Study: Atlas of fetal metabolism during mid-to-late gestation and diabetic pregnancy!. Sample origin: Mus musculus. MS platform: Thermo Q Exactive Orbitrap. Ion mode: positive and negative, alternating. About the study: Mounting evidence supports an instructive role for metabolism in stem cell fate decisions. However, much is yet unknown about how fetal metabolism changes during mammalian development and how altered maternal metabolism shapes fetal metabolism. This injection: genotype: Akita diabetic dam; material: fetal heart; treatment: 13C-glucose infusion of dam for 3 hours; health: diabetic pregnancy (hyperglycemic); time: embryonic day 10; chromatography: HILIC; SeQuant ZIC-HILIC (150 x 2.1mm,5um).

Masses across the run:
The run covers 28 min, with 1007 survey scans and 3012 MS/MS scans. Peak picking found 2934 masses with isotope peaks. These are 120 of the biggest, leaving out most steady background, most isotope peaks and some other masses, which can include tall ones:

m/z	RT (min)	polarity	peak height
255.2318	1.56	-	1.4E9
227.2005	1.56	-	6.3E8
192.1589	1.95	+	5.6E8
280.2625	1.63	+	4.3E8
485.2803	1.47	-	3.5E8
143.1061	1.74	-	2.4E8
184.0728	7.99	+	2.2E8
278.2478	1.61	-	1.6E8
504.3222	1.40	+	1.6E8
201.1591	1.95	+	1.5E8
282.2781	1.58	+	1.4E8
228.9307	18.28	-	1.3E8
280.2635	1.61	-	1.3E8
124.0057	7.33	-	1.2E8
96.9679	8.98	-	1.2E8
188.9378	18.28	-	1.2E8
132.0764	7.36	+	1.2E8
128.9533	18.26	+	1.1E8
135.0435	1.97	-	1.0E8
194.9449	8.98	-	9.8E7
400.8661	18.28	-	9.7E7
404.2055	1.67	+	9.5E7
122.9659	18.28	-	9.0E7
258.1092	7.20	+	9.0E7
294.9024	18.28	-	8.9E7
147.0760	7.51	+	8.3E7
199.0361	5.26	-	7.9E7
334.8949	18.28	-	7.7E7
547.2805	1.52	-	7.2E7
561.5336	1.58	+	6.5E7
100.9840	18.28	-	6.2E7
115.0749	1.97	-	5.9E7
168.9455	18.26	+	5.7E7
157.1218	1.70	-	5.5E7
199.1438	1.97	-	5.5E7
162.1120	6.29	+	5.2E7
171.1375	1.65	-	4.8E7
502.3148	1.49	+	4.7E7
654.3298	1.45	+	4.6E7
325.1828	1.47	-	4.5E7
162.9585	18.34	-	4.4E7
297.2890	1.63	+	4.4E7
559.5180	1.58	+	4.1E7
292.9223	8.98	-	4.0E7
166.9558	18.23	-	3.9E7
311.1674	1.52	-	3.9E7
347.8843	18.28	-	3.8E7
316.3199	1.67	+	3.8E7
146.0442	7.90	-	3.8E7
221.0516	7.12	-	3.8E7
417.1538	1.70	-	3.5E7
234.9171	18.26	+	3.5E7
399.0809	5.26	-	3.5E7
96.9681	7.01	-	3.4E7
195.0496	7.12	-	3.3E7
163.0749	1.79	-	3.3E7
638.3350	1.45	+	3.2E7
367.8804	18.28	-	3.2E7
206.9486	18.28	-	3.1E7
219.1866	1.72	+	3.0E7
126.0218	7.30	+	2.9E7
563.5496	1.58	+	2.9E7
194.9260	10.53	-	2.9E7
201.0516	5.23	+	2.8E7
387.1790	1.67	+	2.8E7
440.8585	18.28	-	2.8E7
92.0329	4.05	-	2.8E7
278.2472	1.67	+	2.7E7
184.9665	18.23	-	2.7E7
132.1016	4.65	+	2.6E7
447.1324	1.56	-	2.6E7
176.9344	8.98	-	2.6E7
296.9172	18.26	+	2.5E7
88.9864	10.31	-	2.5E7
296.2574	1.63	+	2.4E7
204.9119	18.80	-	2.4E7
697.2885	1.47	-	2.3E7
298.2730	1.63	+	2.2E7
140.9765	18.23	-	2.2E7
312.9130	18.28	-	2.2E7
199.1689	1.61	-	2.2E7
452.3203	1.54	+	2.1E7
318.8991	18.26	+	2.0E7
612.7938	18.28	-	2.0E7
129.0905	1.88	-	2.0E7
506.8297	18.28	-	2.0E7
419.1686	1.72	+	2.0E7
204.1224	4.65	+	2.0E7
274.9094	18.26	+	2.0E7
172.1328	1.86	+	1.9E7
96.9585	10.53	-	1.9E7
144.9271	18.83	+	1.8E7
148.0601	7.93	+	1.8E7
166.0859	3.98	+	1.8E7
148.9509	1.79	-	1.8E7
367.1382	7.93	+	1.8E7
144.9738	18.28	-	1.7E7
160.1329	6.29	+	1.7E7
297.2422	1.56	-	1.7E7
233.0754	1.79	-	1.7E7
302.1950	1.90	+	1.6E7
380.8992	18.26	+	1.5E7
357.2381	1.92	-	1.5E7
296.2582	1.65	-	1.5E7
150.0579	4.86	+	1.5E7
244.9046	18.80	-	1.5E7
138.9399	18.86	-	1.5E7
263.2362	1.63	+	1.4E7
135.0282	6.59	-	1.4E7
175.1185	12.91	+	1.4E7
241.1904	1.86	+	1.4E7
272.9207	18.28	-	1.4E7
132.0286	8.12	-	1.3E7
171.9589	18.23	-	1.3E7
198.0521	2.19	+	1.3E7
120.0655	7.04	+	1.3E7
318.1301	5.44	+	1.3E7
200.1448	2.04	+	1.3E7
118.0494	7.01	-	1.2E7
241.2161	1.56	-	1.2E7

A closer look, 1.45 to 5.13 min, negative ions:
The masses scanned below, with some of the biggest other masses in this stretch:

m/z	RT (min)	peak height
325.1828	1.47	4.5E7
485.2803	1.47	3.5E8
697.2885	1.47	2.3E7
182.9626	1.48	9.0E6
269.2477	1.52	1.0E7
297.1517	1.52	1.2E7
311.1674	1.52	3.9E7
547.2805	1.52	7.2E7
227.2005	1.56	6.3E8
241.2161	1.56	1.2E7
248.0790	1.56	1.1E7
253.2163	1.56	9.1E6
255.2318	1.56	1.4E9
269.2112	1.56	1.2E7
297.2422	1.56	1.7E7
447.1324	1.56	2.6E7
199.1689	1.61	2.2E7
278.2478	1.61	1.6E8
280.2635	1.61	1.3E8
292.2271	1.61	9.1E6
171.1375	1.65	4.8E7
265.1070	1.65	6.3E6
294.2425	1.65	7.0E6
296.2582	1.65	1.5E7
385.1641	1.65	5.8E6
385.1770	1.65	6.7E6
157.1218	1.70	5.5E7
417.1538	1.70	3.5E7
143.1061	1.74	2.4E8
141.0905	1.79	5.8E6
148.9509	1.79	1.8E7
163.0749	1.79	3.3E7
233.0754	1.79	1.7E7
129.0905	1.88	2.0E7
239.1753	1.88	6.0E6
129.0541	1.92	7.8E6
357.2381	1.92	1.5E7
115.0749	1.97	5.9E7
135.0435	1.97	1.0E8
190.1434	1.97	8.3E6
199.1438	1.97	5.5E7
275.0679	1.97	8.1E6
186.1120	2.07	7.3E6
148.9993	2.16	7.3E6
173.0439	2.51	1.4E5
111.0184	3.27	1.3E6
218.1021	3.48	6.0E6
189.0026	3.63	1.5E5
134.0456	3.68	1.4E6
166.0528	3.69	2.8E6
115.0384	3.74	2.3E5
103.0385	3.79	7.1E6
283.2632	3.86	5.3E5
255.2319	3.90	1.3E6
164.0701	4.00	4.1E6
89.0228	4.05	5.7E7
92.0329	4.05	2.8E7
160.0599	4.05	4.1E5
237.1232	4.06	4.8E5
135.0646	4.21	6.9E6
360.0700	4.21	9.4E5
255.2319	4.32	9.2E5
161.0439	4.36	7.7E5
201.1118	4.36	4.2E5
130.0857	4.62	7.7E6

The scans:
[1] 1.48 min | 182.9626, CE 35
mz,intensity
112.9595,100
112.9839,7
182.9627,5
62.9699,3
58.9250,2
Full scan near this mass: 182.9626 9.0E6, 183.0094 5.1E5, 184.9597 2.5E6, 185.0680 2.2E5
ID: Likely inorganic or metal-containing ion.

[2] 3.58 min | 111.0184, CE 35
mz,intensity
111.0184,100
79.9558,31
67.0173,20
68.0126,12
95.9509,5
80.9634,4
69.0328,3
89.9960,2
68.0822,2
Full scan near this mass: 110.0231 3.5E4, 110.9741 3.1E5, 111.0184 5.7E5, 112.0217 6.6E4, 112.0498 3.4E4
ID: Likely inorganic or metal-containing ion. A better scan would help confirm this.

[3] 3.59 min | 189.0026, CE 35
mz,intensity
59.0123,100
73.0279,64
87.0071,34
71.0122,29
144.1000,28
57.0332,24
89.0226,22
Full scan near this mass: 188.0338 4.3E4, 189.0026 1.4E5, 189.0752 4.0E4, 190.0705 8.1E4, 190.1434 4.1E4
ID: Tentative composition C6H5O7-. A better scan would help confirm this. Much of the strong signal is not assigned to this ion.

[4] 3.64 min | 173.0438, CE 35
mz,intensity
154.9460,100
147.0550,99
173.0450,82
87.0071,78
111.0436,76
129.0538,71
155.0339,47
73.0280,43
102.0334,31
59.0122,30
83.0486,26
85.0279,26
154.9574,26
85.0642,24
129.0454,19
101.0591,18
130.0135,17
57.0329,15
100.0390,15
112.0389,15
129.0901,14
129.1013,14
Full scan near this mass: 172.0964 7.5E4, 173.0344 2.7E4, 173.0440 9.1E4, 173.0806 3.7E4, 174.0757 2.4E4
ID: Tentative composition C7H9O5-. The call may need more than this one scan. Much of the strong signal is not assigned to this ion. The spectrum may be mixed.

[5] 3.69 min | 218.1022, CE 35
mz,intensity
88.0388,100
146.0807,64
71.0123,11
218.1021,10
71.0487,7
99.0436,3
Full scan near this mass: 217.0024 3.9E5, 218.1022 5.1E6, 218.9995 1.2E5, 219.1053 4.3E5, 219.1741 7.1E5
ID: C9H17NO5, seen as [M-H]-; assigned to pantothenic acid, CC(C)(CO)C(O)C(=O)NCCC(=O)O.

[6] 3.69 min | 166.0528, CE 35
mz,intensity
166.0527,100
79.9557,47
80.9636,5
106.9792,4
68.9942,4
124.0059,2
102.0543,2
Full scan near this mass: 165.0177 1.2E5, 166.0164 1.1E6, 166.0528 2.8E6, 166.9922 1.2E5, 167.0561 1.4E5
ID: Likely inorganic or metal-containing ion. A better scan would help confirm this.

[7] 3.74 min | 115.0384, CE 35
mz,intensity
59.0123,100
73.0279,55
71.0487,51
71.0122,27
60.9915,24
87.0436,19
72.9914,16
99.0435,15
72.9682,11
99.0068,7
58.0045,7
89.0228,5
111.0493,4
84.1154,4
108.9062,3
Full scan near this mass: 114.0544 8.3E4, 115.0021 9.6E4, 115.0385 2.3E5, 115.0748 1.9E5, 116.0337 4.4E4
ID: Losses from the precursor: C2H2O to 73.0279, CO2 to 71.0487. No formula scored well. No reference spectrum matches. The spectrum may be mixed.

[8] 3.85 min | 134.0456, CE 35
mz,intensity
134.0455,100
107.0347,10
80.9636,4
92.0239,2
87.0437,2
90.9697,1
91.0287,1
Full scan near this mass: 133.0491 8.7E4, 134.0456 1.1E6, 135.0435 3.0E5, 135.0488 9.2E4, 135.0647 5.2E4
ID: Losses from the precursor: HCN to 107.0347. By mass alone: 107.0347 C3H7O4-. No formula scored well. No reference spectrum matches.

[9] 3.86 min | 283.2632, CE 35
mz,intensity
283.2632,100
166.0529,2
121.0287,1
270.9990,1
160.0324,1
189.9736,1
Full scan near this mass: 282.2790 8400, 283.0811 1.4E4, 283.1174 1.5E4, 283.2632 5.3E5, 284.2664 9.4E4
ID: Tentative composition C18H35O2-.

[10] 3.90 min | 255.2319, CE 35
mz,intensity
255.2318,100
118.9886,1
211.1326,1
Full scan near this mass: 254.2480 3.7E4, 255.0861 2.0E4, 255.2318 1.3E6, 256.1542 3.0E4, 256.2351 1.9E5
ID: Tentative composition C16H31O2-. A better scan would help confirm this.

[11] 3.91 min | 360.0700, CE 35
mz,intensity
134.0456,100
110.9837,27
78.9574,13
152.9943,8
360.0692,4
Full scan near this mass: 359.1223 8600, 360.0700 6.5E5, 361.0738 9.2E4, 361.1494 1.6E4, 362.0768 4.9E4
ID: [M-H]- of C11H16N5O7P, probably COP(=O)(O)OCC1OC(n2cnc3c(N)ncnc32)C(O)C1O. Class: Purine nucleotides.
Structure candidates for C11H16N5O7P [M-H]-, most likely first: COP(=O)(O)OCC1OC(n2cnc3c(N)ncnc32)C(O)C1O 0.72 | COP(=O)(O)OC1C(CO)OC(n2cnc3c(N)ncnc32)C1O 0.03 | other 0.25
Peaks: m/z 134.0456 C4H8NO4- | m/z 360.0692 C11H15N5O7P- (precursor)

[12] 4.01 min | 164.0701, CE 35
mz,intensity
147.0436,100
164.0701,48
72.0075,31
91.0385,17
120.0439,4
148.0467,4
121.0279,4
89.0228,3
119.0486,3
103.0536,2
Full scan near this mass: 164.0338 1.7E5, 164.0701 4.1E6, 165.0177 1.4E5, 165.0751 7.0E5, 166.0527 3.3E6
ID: Composition C9H10NO2-; not identified further. A better scan would help confirm this.

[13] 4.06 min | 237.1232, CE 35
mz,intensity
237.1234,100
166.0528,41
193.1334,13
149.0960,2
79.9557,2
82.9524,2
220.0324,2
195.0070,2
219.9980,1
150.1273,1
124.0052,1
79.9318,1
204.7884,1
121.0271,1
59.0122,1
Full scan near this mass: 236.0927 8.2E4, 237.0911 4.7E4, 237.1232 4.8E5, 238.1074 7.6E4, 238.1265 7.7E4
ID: Tentative composition C12H17N2O3-. A better scan would help confirm this.

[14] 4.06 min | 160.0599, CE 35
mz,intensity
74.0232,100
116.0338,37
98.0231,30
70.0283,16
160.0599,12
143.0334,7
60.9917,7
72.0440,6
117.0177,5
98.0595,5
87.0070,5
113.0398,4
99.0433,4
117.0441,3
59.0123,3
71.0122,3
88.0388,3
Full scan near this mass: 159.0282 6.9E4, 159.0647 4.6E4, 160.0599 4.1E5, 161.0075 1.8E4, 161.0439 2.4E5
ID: Composition C6H10NO4-; not identified further. Much of the strong signal is not assigned to this ion.

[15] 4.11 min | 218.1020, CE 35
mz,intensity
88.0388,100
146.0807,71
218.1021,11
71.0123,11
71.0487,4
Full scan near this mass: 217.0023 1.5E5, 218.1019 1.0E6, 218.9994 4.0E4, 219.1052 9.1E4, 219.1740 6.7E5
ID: C9H17NO5, seen as [M-H]-; assigned to pantothenic acid, CC(C)(CO)C(O)C(=O)NCCC(=O)O.

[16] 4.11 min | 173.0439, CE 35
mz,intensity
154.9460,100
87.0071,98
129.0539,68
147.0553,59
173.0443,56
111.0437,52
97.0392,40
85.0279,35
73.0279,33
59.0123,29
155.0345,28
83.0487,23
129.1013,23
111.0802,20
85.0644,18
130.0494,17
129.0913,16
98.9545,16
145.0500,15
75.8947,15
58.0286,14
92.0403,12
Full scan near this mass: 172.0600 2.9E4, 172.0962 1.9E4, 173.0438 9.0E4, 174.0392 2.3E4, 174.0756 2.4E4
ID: Tentative composition C7H9O5-. The call may need more than this one scan. Much of the strong signal is not assigned to this ion.

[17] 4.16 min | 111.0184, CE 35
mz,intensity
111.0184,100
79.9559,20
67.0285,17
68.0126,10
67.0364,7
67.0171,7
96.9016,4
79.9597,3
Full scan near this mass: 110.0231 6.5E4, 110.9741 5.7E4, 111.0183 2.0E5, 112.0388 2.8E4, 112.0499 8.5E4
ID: Likely inorganic or metal-containing ion. A better scan would help confirm this.

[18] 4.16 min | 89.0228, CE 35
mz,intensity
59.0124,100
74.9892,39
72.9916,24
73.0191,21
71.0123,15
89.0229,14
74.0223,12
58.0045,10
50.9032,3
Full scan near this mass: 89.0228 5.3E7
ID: Losses from the precursor: H2O to 71.0123, CH2O to 59.0124. No formula scored well. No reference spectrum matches.

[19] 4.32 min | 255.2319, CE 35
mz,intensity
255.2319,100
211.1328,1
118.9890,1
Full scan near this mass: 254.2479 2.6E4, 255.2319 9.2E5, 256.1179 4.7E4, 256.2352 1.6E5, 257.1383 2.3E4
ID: Tentative composition C16H31O2-. A better scan would help confirm this.

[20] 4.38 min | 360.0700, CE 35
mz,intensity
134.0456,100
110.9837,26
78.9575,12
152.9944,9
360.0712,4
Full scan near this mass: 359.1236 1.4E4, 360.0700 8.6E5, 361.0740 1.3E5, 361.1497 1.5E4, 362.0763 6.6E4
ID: [M-H]- of C11H16N5O7P, probably COP(=O)(O)OCC1OC(n2cnc3c(N)ncnc32)C(O)C1O. Class: Purine nucleotides.
Structure candidates for C11H16N5O7P [M-H]-, most likely first: COP(=O)(O)OCC1OC(n2cnc3c(N)ncnc32)C(O)C1O 0.72 | COP(=O)(O)OC1C(CO)OC(n2cnc3c(N)ncnc32)C1O 0.03 | other 0.25
Peaks: m/z 134.0456 C4H8NO4- | m/z 360.0712 C11H15N5O7P- (precursor)

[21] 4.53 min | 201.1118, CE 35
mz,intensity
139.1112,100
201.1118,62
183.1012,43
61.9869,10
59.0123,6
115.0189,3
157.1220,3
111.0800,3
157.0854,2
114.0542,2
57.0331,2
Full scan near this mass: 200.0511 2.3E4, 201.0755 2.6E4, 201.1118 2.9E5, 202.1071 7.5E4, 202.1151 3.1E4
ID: Tentative composition C10H17O4-. The call may need more than this one scan.

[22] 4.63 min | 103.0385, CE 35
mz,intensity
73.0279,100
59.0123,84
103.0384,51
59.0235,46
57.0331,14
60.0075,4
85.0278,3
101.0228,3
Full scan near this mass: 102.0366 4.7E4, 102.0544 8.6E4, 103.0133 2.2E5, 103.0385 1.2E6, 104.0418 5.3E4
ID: Losses from the precursor: CH2O to 73.0279, CH2O2 to 57.0331. No formula scored well. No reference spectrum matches.

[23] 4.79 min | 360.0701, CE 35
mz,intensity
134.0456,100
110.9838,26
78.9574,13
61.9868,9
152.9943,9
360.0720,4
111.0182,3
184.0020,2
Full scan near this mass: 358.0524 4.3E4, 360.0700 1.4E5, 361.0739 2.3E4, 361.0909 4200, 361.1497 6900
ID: [M-H]- of C11H16N5O7P, probably COP(=O)(O)OCC1OC(n2cnc3c(N)ncnc32)C(O)C1O. Class: Purine nucleotides.
Structure candidates for C11H16N5O7P [M-H]-, most likely first: COP(=O)(O)OCC1OC(n2cnc3c(N)ncnc32)C(O)C1O 0.72 | COP(=O)(O)OC1C(CO)OC(n2cnc3c(N)ncnc32)C1O 0.03 | other 0.25
Peaks: m/z 134.0456 C4H8NO4- | m/z 360.0720 C11H15N5O7P- (precursor)

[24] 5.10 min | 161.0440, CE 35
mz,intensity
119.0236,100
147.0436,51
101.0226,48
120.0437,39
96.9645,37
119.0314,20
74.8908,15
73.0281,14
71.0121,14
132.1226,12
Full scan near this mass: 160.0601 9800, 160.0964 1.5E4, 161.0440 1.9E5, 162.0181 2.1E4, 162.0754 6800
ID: Tentative composition C6H9O5-. A better scan would help confirm this. Much of the strong signal is not assigned to this ion.

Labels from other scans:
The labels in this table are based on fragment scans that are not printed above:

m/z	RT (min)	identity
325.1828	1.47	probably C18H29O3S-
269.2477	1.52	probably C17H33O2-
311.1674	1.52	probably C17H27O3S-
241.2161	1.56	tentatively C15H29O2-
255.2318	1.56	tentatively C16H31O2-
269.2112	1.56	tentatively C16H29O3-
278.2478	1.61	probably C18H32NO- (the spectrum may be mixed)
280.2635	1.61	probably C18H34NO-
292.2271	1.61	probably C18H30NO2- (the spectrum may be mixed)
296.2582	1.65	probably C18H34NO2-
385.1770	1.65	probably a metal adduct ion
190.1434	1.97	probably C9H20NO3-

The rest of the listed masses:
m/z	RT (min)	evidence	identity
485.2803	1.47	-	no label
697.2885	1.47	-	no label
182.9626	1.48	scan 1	probably an inorganic or metal-containing ion
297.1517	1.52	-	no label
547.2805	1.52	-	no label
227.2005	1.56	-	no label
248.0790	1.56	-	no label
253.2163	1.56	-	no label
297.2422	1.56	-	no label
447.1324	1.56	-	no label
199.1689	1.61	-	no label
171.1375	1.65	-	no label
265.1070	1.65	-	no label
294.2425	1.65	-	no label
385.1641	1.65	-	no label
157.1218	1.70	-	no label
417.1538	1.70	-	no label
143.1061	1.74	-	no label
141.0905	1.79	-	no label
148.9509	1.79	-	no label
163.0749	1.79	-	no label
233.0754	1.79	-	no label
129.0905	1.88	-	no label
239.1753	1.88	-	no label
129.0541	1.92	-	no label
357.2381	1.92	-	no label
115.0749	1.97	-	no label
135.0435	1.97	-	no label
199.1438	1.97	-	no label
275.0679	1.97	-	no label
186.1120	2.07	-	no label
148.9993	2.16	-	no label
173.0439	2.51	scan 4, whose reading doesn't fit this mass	no label
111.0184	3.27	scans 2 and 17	probably an inorganic or metal-containing ion
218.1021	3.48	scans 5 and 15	likely pantothenic acid, C9H17NO5 [M-H]-
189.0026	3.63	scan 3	tentatively C6H5O7- (the spectrum may be mixed)
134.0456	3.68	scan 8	no label
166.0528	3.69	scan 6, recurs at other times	probably an inorganic or metal-containing ion (perhaps background, or a peak's tail)
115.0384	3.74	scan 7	no label
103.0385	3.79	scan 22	no label
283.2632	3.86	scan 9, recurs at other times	tentatively C18H35O2- (perhaps background, or a peak's tail)
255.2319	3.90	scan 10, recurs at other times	tentatively C16H31O2- (perhaps background, or a peak's tail)
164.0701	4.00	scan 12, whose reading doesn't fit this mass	no label
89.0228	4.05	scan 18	no label
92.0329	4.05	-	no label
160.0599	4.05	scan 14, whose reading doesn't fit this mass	no label
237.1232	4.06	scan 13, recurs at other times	tentatively C12H17N2O3- (perhaps background, or a peak's tail)
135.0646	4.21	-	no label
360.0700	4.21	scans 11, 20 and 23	likely COP(=O)(O)OCC1OC(n2cnc3c(N)ncnc32)C(O)C1O, C11H16N5O7P [M-H]-
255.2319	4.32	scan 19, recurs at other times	tentatively C16H31O2- (perhaps background, or a peak's tail)
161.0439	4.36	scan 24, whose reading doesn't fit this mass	no label
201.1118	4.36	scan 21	tentatively C10H17O4-
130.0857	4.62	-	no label